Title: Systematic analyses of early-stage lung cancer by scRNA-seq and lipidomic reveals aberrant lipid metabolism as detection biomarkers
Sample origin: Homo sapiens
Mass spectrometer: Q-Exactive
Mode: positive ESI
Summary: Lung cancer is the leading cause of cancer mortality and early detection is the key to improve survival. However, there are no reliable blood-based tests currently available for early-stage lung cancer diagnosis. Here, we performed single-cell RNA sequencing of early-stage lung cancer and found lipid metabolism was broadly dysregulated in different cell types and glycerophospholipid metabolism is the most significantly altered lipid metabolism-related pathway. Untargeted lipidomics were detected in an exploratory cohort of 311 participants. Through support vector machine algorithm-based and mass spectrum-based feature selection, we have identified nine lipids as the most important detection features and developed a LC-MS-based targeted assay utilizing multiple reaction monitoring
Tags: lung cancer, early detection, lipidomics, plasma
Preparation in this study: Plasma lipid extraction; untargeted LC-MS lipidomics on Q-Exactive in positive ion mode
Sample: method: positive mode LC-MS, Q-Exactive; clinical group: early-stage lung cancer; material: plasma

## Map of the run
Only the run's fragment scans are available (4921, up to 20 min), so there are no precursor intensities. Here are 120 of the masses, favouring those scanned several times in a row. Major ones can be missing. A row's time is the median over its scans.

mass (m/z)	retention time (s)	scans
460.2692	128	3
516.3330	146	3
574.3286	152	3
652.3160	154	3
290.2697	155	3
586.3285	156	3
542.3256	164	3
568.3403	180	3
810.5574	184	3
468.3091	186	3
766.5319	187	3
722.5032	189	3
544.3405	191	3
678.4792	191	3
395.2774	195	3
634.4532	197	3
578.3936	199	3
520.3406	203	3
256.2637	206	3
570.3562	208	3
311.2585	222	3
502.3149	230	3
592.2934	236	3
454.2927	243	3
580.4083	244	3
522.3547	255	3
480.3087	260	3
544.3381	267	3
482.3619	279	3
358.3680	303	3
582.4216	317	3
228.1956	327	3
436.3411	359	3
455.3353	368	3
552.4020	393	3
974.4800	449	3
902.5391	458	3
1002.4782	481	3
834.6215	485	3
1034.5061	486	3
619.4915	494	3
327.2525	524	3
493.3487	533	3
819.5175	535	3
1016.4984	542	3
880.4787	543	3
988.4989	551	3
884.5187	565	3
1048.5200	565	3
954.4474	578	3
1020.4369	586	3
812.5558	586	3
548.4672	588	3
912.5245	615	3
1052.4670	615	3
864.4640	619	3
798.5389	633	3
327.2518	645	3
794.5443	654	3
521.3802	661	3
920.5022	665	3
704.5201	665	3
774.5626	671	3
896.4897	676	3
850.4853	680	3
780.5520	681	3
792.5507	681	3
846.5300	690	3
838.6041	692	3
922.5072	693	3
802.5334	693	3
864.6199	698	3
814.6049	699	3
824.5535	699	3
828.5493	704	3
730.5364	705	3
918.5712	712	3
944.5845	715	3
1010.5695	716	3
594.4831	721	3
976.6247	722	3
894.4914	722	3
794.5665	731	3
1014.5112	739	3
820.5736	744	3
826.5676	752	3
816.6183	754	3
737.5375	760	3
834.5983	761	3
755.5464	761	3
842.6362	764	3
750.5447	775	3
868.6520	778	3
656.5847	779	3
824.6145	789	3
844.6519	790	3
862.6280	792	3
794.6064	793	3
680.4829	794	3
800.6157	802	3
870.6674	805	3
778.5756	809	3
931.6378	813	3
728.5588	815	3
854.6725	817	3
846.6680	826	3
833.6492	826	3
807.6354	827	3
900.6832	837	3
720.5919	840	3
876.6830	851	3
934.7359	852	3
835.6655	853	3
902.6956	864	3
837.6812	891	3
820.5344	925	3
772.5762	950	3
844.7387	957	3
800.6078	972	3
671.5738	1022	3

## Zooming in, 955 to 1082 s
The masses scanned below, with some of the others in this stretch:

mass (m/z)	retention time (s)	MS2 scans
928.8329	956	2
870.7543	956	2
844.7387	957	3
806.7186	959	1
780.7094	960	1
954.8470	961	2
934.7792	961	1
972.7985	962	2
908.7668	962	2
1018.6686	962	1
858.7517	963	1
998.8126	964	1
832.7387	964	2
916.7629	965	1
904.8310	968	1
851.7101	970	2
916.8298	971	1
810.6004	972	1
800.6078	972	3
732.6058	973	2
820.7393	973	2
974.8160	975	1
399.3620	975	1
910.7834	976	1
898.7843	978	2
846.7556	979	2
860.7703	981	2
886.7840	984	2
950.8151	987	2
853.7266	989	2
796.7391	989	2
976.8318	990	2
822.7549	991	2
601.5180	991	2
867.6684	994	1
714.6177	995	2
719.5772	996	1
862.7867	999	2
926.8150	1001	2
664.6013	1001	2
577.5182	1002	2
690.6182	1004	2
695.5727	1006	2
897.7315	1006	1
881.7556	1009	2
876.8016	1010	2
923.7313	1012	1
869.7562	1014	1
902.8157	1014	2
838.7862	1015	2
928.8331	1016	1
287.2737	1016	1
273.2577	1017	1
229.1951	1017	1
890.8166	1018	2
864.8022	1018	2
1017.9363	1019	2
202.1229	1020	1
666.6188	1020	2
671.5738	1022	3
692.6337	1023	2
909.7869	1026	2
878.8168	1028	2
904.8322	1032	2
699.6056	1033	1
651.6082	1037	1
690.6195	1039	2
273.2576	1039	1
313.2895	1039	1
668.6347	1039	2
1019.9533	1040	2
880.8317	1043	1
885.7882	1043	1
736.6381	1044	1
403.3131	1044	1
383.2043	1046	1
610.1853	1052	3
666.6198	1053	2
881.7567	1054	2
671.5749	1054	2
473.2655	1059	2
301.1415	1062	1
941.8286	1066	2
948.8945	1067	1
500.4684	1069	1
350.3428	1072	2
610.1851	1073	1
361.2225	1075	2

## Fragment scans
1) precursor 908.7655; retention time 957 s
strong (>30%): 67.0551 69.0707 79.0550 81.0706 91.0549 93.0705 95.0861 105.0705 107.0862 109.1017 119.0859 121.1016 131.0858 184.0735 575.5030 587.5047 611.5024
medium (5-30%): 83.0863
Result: Lipid: TG 55:7 (C58H98O6, [M+NH4]+).
Peak formulas, by exact mass: 611.5024 C40H67O4+; 587.5047 C38H67O4+; 575.5030 C37H67O4+; 131.0858 C10H11+; 121.1016 C9H13+; 119.0859 C9H11+; 109.1017 C8H13+; 107.0862 C8H11+; 105.0705 C8H9+; 95.0861 C7H11+; 93.0705 C7H9+; 91.0549 C7H7+; 83.0863 C6H11+; 81.0706 C6H9+; 79.0550 C6H7+; 69.0707 C5H9+; 67.0551 C5H7+

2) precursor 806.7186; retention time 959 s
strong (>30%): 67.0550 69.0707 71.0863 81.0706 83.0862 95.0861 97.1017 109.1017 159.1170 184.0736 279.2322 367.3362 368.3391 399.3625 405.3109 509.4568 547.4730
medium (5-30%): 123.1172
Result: Level 4: C50H96NO6+.
Peak formulas, by exact mass: 547.4730 C35H63O4+; 509.4568 C32H61O4+; 399.3625 C28H47O+; 367.3362 C27H43+; 279.2322 C18H31O2+; 159.1170 C12H15+; 123.1172 C9H15+; 109.1017 C8H13+; 97.1017 C7H13+; 95.0861 C7H11+; 83.0862 C6H11+; 81.0706 C6H9+; 71.0863 C5H11+; 69.0707 C5H9+; 67.0550 C5H7+

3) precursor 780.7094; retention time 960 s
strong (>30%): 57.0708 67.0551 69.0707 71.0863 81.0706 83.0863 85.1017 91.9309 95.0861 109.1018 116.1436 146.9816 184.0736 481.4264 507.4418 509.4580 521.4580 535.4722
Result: Precursor ion composition C48H94NO6+; no structure assigned.
Peak formulas, by exact mass: 535.4722 C34H63O4+; 521.4580 C33H61O4+; 509.4580 C32H61O4+; 507.4418 C32H59O4+; 481.4264 C30H57O4+; 116.1436 C7H18N+; 109.1018 C8H13+; 95.0861 C7H11+; 85.1017 C6H13+; 83.0863 C6H11+; 81.0706 C6H9+; 71.0863 C5H11+; 69.0707 C5H9+; 67.0551 C5H7+; 57.0708 C4H9+

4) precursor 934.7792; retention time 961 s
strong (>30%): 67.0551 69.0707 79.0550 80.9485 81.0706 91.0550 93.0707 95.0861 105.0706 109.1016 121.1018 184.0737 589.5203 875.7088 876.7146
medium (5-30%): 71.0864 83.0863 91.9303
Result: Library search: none. No confident formula. Mass differences fit C3H9N to 875.7088. Fragments with one fitting formula: 121.1018 C9H13+, 109.1016 C8H13+, 105.0706 C8H9+, 95.0861 C7H11+, 93.0707 C7H9+, 91.0550 C7H7+, 83.0863 C6H11+, 81.0706 C6H9+, 79.0550 C6H7+, 71.0864 C5H11+, 69.0707 C5H9+, 67.0551 C5H7+.

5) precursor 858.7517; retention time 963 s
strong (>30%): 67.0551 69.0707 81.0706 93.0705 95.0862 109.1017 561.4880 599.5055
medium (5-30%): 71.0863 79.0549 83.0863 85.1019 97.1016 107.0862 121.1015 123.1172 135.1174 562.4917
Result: triacylglycerol; TG 51:4; C54H96O6; [M+NH4]+. Sum composition; the individual chains are not resolved.
Peak formulas, by exact mass: 599.5055 C39H67O4+; 561.4880 C36H65O4+; 135.1174 C10H15+; 123.1172 C9H15+; 121.1015 C9H13+; 109.1017 C8H13+; 107.0862 C8H11+; 97.1016 C7H13+; 95.0862 C7H11+; 93.0705 C7H9+; 85.1019 C6H13+; 83.0863 C6H11+; 81.0706 C6H9+; 79.0549 C6H7+; 71.0863 C5H11+; 69.0707 C5H9+; 67.0551 C5H7+

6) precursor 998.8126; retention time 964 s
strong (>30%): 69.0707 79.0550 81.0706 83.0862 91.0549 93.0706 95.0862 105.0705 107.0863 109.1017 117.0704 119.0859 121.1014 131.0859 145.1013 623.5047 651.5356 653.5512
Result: The ion is C65H108NO6+. (p = 0.99).
Peak formulas, by exact mass: 653.5512 C43H73O4+; 651.5356 C43H71O4+; 623.5047 C41H67O4+; 145.1013 C11H13+; 131.0859 C10H11+; 121.1014 C9H13+; 119.0859 C9H11+; 117.0704 C9H9+; 109.1017 C8H13+; 107.0863 C8H11+; 105.0705 C8H9+; 95.0862 C7H11+; 93.0706 C7H9+; 91.0549 C7H7+; 83.0862 C6H11+; 81.0706 C6H9+; 79.0550 C6H7+; 69.0707 C5H9+

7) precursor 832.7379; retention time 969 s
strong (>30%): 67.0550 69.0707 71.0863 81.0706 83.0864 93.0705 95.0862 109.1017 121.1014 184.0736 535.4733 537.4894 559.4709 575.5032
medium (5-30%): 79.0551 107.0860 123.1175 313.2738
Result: Formula only (level 4): ion C52H98NO6+; adduct uncertain.
Peak formulas, by exact mass: 575.5032 C37H67O4+; 559.4709 C36H63O4+; 537.4894 C34H65O4+; 535.4733 C34H63O4+; 313.2738 C19H37O3+; 123.1175 C9H15+; 121.1014 C9H13+; 109.1017 C8H13+; 107.0860 C8H11+; 95.0862 C7H11+; 93.0705 C7H9+; 83.0864 C6H11+; 81.0706 C6H9+; 79.0551 C6H7+; 71.0863 C5H11+; 69.0707 C5H9+; 67.0550 C5H7+

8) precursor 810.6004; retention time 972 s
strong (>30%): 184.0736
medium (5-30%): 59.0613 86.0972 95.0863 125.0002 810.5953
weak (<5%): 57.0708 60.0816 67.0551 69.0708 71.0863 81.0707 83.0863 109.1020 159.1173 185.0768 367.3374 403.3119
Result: Level 3: PC 38:4 | C46H84NO8P | [M+H]+.
Peak formulas, by exact mass: 810.5953 C46H85NO8P+ (precursor); 125.0002 C2H6O4P+; 95.0863 C7H11+; 86.0972 C5H12N+; 60.0816 C3H10N+

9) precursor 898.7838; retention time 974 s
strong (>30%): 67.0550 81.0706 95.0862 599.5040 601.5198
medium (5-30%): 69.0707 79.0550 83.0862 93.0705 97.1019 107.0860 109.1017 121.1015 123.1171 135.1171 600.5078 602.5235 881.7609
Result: [M+NH4]+ of TG 54:5, C57H100O6 (rule-based lipid annotation). Only the total of carbons and double bonds is known.
Peak formulas, by exact mass: 881.7609 C57H101O6+ loss of NH3; 601.5198 C39H69O4+; 599.5040 C39H67O4+; 135.1171 C10H15+; 123.1171 C9H15+; 121.1015 C9H13+; 109.1017 C8H13+; 107.0860 C8H11+; 97.1019 C7H13+; 95.0862 C7H11+; 93.0705 C7H9+; 83.0862 C6H11+; 81.0706 C6H9+; 79.0550 C6H7+; 69.0707 C5H9+; 67.0550 C5H7+

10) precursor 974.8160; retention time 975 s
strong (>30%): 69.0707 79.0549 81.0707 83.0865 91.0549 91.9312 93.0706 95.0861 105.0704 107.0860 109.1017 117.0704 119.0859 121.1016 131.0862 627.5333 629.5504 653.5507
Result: The ion is C63H108NO6+. (p = 1.00).
Peak formulas, by exact mass: 653.5507 C43H73O4+; 629.5504 C41H73O4+; 627.5333 C41H71O4+; 131.0862 C10H11+; 121.1016 C9H13+; 119.0859 C9H11+; 117.0704 C9H9+; 109.1017 C8H13+; 107.0860 C8H11+; 105.0704 C8H9+; 95.0861 C7H11+; 93.0706 C7H9+; 91.0549 C7H7+; 83.0865 C6H11+; 81.0707 C6H9+; 79.0549 C6H7+; 69.0707 C5H9+

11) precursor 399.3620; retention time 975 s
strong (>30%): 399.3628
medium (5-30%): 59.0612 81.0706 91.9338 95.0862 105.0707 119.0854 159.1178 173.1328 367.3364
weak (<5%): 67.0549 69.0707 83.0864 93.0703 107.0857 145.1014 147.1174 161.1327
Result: The ion is C28H47O+. (p = 0.99). Class: Steroids and steroid derivatives.
Peak formulas, by exact mass: 399.3628 C28H47O+ (precursor); 367.3364 C27H43+ loss of CH4O; 173.1328 C13H17+; 161.1327 C12H17+; 159.1178 C12H15+; 147.1174 C11H15+; 145.1014 C11H13+; 119.0854 C9H11+; 107.0857 C8H11+; 105.0707 C8H9+; 95.0862 C7H11+; 93.0703 C7H9+; 83.0864 C6H11+; 81.0706 C6H9+; 69.0707 C5H9+; 67.0549 C5H7+
Ranked candidates for C28H46O [M+H]+: COC1CCC2(C)C(=CC=C3C2CCC2(C)C3CCC2C(C)CCCC(C)C)C1 0.25; C=C1CCC(OC)CC1=CC=C1CCCC2(C)C1CCC2C(C)CCCC(C)C 0.06; COC1CC2C3CCC(C(C)CC=CC(C)C)C3(C)CCC2C2(C)CCC3CC312 0.04; not listed 0.65

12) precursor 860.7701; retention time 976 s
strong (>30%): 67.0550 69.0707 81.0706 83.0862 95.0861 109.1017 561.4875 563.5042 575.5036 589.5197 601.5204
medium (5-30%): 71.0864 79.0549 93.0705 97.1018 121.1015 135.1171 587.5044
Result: triacylglycerol; TG 51:3; C54H98O6; [M+NH4]+. Sum composition; the individual chains are not resolved.
Peak formulas, by exact mass: 601.5204 C39H69O4+; 589.5197 C38H69O4+; 587.5044 C38H67O4+; 575.5036 C37H67O4+; 563.5042 C36H67O4+; 561.4875 C36H65O4+; 135.1171 C10H15+; 121.1015 C9H13+; 109.1017 C8H13+; 97.1018 C7H13+; 95.0861 C7H11+; 93.0705 C7H9+; 83.0862 C6H11+; 81.0706 C6H9+; 79.0549 C6H7+; 71.0864 C5H11+; 69.0707 C5H9+; 67.0550 C5H7+

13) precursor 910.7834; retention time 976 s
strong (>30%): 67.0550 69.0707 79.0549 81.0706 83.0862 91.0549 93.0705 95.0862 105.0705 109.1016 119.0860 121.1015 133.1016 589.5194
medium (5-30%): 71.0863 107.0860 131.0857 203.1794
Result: [M+NH4]+ of TG 55:6, C58H100O6 (rule-based lipid annotation). Sum composition; the individual chains are not resolved.
Peak formulas, by exact mass: 589.5194 C38H69O4+; 203.1794 C15H23+; 133.1016 C10H13+; 131.0857 C10H11+; 121.1015 C9H13+; 119.0860 C9H11+; 109.1016 C8H13+; 107.0860 C8H11+; 105.0705 C8H9+; 95.0862 C7H11+; 93.0705 C7H9+; 91.0549 C7H7+; 83.0862 C6H11+; 81.0706 C6H9+; 79.0549 C6H7+; 71.0863 C5H11+; 69.0707 C5H9+; 67.0550 C5H7+

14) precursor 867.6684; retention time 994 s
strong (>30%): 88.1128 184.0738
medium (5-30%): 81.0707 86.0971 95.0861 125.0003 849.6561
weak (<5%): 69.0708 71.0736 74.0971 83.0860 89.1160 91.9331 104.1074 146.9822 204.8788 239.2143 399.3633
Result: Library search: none. No confident formula. Fragments with one fitting formula: 95.0861 C7H11+, 88.1128 C5H14N+, 86.0971 C5H12N+, 81.0707 C6H9+.

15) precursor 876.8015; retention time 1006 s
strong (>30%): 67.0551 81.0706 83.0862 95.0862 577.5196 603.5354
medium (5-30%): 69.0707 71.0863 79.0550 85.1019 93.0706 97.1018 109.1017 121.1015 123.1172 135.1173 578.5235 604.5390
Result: [M+NH4]+ of TG 52:2, C55H102O6 (rule-based lipid annotation).
Peak formulas, by exact mass: 603.5354 C39H71O4+; 577.5196 C37H69O4+; 135.1173 C10H15+; 123.1172 C9H15+; 121.1015 C9H13+; 109.1017 C8H13+; 97.1018 C7H13+; 95.0862 C7H11+; 93.0706 C7H9+; 85.1019 C6H13+; 83.0862 C6H11+; 81.0706 C6H9+; 79.0550 C6H7+; 71.0863 C5H11+; 69.0707 C5H9+; 67.0551 C5H7+

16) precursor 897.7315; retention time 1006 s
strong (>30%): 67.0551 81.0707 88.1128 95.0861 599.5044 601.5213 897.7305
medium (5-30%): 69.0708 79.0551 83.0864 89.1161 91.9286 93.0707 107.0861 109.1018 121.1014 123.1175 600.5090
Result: Appears at about the same time as scan 15, and together they fit one molecule, C55H102O6, as [M+NH4]+ there and [M+K]+ here. So this ion is probably C55H102KO6+.
Peak formulas, by exact mass: 897.7305 C55H102KO6+ (precursor); 601.5213 C39H69O4+; 599.5044 C39H67O4+; 123.1175 C9H15+; 121.1014 C9H13+; 109.1018 C8H13+; 107.0861 C8H11+; 95.0861 C7H11+; 93.0707 C7H9+; 83.0864 C6H11+; 81.0707 C6H9+; 79.0551 C6H7+; 69.0708 C5H9+; 67.0551 C5H7+

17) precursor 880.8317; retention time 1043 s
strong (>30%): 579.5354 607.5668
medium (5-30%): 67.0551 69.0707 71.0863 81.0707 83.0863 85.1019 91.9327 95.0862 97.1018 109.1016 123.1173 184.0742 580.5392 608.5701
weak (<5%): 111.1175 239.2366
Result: [M+NH4]+ of TG 52:0, C55H106O6 (rule-based lipid annotation). Sum composition; the individual chains are not resolved.
Peak formulas, by exact mass: 607.5668 C39H75O4+; 579.5354 C37H71O4+; 239.2366 C16H31O+; 123.1173 C9H15+; 109.1016 C8H13+; 97.1018 C7H13+; 95.0862 C7H11+; 85.1019 C6H13+; 83.0863 C6H11+; 81.0707 C6H9+; 71.0863 C5H11+; 69.0707 C5H9+; 67.0551 C5H7+

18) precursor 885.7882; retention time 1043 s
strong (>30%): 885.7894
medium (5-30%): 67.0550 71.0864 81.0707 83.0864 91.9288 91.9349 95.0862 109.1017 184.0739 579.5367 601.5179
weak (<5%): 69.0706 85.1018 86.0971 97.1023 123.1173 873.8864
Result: Appears at about the same time as scan 17, and the two masses fit one molecule, C55H106O6, as [M+NH4]+ there and [M+Na]+ here. Without that clue: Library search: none. No confident formula. Fragments with one fitting formula: 123.1173 C9H15+, 109.1017 C8H13+, 97.1023 C7H13+, 95.0862 C7H11+, 86.0971 C5H12N+, 85.1018 C6H13+, 83.0864 C6H11+, 81.0707 C6H9+, 71.0864 C5H11+, 69.0706 C5H9+, 67.0550 C5H7+.

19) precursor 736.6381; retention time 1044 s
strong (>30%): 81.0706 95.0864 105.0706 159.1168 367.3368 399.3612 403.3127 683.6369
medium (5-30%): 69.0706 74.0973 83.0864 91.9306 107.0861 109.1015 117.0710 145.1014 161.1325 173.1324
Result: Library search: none. Tentative formulas, best first: C45H87NO4P+, score 0.12. Fragments with one fitting formula: 117.0710 C9H9+, 109.1015 C8H13+, 107.0861 C8H11+, 105.0706 C8H9+, 95.0864 C7H11+, 83.0864 C6H11+, 81.0706 C6H9+, 74.0973 C4H12N+, 69.0706 C5H9+.

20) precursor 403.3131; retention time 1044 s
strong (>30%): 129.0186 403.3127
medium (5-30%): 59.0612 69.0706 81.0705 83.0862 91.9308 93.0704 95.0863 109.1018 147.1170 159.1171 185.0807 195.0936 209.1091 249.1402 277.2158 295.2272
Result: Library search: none. No confident formula. Fragments with one fitting formula: 109.1018 C8H13+, 95.0863 C7H11+, 93.0704 C7H9+, 83.0862 C6H11+, 81.0705 C6H9+, 69.0706 C5H9+, 59.0612 C2H7N2+.

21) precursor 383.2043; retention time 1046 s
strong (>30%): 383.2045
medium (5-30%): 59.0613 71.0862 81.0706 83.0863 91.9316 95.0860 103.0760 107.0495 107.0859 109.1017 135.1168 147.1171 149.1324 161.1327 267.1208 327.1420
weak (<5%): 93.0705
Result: [M+Na]+ of C18H32O7, probably Tributyl citrate, CCCCOC(=O)CC(O)(CC(=O)OCCCC)C(=O)OCCCC. (p = 0.77).
Peak formulas, by exact mass: 383.2045 C18H32NaO7+ (precursor); 327.1420 C14H24NaO7+ loss of C4H8; 267.1208 C12H20NaO5+; 161.1327 C12H17+; 149.1324 C11H17+; 147.1171 C11H15+; 135.1168 C10H15+; 109.1017 C8H13+; 107.0859 C8H11+; 107.0495 C7H7O+; 103.0760 C5H11O2+ (piece *C(=O)OCCCC); 95.0860 C7H11+; 93.0705 C7H9+; 83.0863 C6H11+; 81.0706 C6H9+; 71.0862 C5H11+
Ranked candidates for C18H32O7 [M+Na]+: Tributyl citrate, CCCCOC(=O)CC(O)(CC(=O)OCCCC)C(=O)OCCCC 0.77; not listed 0.23

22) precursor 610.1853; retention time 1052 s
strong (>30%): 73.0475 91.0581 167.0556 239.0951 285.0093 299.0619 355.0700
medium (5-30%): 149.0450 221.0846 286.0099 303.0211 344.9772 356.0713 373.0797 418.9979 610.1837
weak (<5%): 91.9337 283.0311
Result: Reads as siloxane background ion. (p = 0.95)

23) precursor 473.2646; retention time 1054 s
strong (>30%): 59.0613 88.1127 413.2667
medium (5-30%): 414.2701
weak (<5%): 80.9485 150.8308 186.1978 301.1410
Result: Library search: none. No confident formula. Fragments with one fitting formula: 88.1127 C5H14N+, 59.0613 C2H7N2+.

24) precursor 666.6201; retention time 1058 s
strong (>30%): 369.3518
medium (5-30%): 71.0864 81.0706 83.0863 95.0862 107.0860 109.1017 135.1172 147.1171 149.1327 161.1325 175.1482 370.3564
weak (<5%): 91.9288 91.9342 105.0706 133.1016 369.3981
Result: CE 18:2, C45H76O2, [M+NH4]+; cholesteryl ester by its class-specific fragments.
Peak formulas, by exact mass: 369.3518 C27H45+; 175.1482 C13H19+; 161.1325 C12H17+; 149.1327 C11H17+; 147.1171 C11H15+; 135.1172 C10H15+; 133.1016 C10H13+; 109.1017 C8H13+; 107.0860 C8H11+; 105.0706 C8H9+; 95.0862 C7H11+; 83.0863 C6H11+; 81.0706 C6H9+; 71.0864 C5H11+

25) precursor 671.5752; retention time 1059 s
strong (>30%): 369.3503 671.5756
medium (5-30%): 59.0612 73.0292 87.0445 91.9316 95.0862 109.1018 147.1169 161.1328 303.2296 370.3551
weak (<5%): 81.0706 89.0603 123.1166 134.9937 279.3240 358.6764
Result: Elutes with scan 24, and the two masses fit one molecule, C45H76O2, as [M+NH4]+ there and [M+Na]+ here. A weak lead: CE 18:2, C45H76O2, [M+Na]+. (p = 0.58).
Peak formulas, by exact mass: 671.5756 C45H76NaO2+ (precursor); 303.2296 C18H32NaO2+; 161.1328 C12H17+; 147.1169 C11H15+; 123.1166 C9H15+; 109.1018 C8H13+; 95.0862 C7H11+; 87.0445 C4H7O2+; 81.0706 C6H9+; 73.0292 C3H5O2+

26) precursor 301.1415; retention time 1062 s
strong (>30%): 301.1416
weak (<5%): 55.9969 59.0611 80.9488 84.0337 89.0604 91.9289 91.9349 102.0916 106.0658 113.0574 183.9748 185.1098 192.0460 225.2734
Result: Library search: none. No confident formula. Fragments with one fitting formula: 106.0658 C7H8N+, 89.0604 C4H9O2+, 59.0611 C2H7N2+.

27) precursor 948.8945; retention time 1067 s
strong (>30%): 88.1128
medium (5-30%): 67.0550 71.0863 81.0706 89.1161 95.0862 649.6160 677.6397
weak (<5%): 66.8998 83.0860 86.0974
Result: The ion is C60H118NO6+. This scan alone may not settle the call. (p = 0.94).
Peak formulas, by exact mass: 649.6160 C42H81O4+; 95.0862 C7H11+; 83.0860 C6H11+; 81.0706 C6H9+; 71.0863 C5H11+; 67.0550 C5H7+

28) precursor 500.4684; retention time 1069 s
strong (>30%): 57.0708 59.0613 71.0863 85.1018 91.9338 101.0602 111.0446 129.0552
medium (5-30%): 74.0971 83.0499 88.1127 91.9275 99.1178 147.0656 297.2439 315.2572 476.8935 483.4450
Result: The ion is C30H62NO4+. (p = 0.94).
Peak formulas, by exact mass: 483.4450 C30H59O4+ loss of NH3; 315.2572 C18H35O4+; 147.0656 C6H11O4+; 129.0552 C6H9O3+; 111.0446 C6H7O2+; 101.0602 C5H9O2+; 99.1178 C7H15+; 85.1018 C6H13+; 83.0499 C5H7O+; 71.0863 C5H11+; 57.0708 C4H9+

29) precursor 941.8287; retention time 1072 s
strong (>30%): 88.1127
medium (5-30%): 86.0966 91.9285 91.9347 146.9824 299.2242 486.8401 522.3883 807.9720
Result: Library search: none. No confident formula. Fragments with one fitting formula: 88.1127 C5H14N+, 86.0966 C5H12N+.

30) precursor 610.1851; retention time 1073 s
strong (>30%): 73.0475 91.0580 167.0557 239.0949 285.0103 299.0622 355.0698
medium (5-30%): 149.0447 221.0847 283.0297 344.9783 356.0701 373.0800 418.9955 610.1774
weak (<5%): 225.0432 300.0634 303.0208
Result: Reads as siloxane background ion. (p = 0.95)

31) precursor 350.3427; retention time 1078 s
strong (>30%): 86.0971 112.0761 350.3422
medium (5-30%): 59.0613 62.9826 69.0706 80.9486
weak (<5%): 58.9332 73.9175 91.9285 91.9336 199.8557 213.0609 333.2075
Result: Ion C23H44NO+, likely [M+H]+ of C23H43NO; structure open. (p = 0.86).
Peak formulas, by exact mass: 350.3422 C23H44NO+ (precursor); 112.0761 C6H10NO+; 86.0971 C5H12N+; 69.0706 C5H9+

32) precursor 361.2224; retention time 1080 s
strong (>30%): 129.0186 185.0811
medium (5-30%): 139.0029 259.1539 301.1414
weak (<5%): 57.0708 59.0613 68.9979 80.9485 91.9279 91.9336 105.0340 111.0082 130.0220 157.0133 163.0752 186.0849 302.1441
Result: [M+H]+ of C18H32O7; probably Tributyl citrate, CCCCOC(=O)CC(O)(CC(=O)OCCCC)C(=O)OCCCC or a near isomer. (p = 0.88). Class: Carboxylic acids and derivatives.
Peak formulas, by exact mass: 259.1539 C13H23O5+; 185.0811 C9H13O4+; 157.0133 C6H5O5+; 129.0186 C5H5O4+; 68.9979 C3HO2+
Ranked candidates for C18H32O7 [M+H]+: Tributyl citrate, CCCCOC(=O)CC(O)(CC(=O)OCCCC)C(=O)OCCCC 0.40; tris(2-methylpropyl) 2-hydroxypropane-1,2,3-tricarboxylate, CC(C)COC(=O)CC(O)(CC(=O)OCC(C)C)C(=O)OCC(C)C 0.05; not listed 0.55

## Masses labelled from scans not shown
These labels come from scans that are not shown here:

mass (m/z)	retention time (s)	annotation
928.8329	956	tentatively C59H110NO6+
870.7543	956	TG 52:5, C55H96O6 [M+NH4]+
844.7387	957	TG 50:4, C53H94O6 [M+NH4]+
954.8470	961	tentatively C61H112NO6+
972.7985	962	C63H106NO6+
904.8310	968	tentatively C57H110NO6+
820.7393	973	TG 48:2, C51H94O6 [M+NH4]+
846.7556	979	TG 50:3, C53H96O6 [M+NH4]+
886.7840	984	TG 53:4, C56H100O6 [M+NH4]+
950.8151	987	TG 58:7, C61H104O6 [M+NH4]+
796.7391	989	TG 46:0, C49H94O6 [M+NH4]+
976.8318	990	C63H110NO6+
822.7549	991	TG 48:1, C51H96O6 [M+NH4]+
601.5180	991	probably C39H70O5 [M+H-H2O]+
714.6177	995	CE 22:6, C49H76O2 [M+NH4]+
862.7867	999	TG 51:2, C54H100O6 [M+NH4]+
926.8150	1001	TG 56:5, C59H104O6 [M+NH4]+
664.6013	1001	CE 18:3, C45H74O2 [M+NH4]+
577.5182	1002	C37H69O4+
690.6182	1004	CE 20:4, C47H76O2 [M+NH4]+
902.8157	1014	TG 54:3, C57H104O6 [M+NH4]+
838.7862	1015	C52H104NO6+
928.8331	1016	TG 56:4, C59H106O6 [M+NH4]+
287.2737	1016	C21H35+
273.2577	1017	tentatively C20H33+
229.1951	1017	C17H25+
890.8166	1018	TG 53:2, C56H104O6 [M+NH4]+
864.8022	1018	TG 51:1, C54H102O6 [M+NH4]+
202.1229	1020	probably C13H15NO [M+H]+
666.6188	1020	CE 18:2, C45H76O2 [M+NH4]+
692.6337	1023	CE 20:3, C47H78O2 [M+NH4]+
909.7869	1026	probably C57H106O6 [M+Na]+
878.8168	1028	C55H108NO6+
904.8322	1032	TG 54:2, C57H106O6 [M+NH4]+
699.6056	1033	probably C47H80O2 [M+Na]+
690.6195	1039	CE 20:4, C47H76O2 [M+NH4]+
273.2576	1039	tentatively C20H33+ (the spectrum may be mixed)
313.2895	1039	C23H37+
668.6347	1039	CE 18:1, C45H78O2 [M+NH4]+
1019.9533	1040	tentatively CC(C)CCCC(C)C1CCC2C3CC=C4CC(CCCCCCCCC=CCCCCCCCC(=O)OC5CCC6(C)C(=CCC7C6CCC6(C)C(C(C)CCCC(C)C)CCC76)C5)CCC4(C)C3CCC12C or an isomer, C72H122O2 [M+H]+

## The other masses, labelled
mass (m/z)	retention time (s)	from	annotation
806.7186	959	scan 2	C50H96NO6+
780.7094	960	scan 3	C48H94NO6+
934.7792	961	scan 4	not assigned
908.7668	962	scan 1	TG 55:7, C58H98O6 [M+NH4]+
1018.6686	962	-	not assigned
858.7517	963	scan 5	TG 51:4, C54H96O6 [M+NH4]+
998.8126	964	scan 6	C65H108NO6+
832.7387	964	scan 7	C52H98NO6+
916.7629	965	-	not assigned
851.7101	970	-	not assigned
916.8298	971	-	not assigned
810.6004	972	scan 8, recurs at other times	PC 38:4, C46H84NO8P [M+H]+ (perhaps background, or a peak's tail)
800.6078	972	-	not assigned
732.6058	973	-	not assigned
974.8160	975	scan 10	C63H108NO6+
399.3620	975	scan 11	C28H47O+
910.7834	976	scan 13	TG 55:6, C58H100O6 [M+NH4]+
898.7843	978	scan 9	TG 54:5, C57H100O6 [M+NH4]+
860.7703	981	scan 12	TG 51:3, C54H98O6 [M+NH4]+
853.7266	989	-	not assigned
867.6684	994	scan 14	not assigned
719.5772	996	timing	probably [M+Na]+ of the molecule that gives 714.6177 (CE 22:6)
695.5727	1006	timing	probably [M+Na]+ of the molecule that gives 690.6182 (CE 20:4)
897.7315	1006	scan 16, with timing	probably [M+K]+ of the molecule that gives 876.8016 (TG 52:2)
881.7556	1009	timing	probably [M+Na]+ of the molecule that gives 876.8016 (TG 52:2)
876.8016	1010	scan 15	TG 52:2, C55H102O6 [M+NH4]+
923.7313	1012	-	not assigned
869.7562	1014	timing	probably [M+Na]+ of the molecule that gives 864.8022 (TG 51:1)
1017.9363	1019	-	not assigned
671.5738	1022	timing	probably [M+Na]+ of the molecule that gives 666.6188 (CE 18:2)
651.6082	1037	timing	probably [M+H]+ of the molecule that gives 668.6347 (CE 18:1)
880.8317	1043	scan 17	TG 52:0, C55H106O6 [M+NH4]+
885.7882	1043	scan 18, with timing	probably [M+Na]+ of the molecule that gives 880.8317 (TG 52:0)
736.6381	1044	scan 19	not assigned
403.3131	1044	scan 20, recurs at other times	not assigned (perhaps background, or a peak's tail)
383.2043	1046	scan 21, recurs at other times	likely Tributyl citrate, C18H32O7 [M+Na]+, usually a lab contaminant (perhaps background, or a peak's tail)
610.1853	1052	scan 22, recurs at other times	probably a siloxane background ion (perhaps background, or a peak's tail)
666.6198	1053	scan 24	CE 18:2, C45H76O2 [M+NH4]+
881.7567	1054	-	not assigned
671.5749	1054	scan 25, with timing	probably [M+Na]+ of the molecule that gives 666.6198 (CE 18:2)
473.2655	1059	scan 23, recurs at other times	not assigned (perhaps background, or a peak's tail)
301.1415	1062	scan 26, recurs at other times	not assigned (perhaps background, or a peak's tail)
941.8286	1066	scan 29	not assigned
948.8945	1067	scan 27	probably C60H118NO6+
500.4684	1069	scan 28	C30H62NO4+
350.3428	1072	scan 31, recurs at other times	probably C23H43NO [M+H]+ (perhaps background, or a peak's tail)
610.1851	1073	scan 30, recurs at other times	probably a siloxane background ion (perhaps background, or a peak's tail)
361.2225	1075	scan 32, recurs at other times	likely Tributyl citrate or an isomer, C18H32O7 [M+H]+, usually a lab contaminant (perhaps background, or a peak's tail)

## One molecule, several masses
- At 995 s, 2 masses probably come from one molecule, CE 22:6 (C49H76O2): 714.6177 [M+NH4]+ and 719.5772 [M+Na]+.
- At 1004 s, 2 masses probably come from one molecule, CE 20:4 (C47H76O2): 690.6182 [M+NH4]+ and 695.5727 [M+Na]+.
- At 1010 s, 3 masses probably come from one molecule, TG 52:2 (C55H102O6): 876.8016 [M+NH4]+, 881.7556 [M+Na]+ and 897.7315 [M+K]+.
- At 1018 s, 2 masses probably come from one molecule, TG 51:1 (C54H102O6): 864.8022 [M+NH4]+ and 869.7562 [M+Na]+.
- At 1020 s, 2 masses probably come from one molecule, CE 18:2 (C45H76O2): 666.6188 [M+NH4]+ and 671.5738 [M+Na]+.
- At 1039 s, 2 masses probably come from one molecule, CE 18:1 (C45H78O2): 668.6347 [M+NH4]+ and 651.6082 [M+H]+.
- At 1043 s, 2 masses probably come from one molecule, TG 52:0 (C55H106O6): 880.8317 [M+NH4]+ and 885.7882 [M+Na]+.
- At 1053 s, 2 masses probably come from one molecule, CE 18:2 (C45H76O2): 666.6198 [M+NH4]+ and 671.5749 [M+Na]+.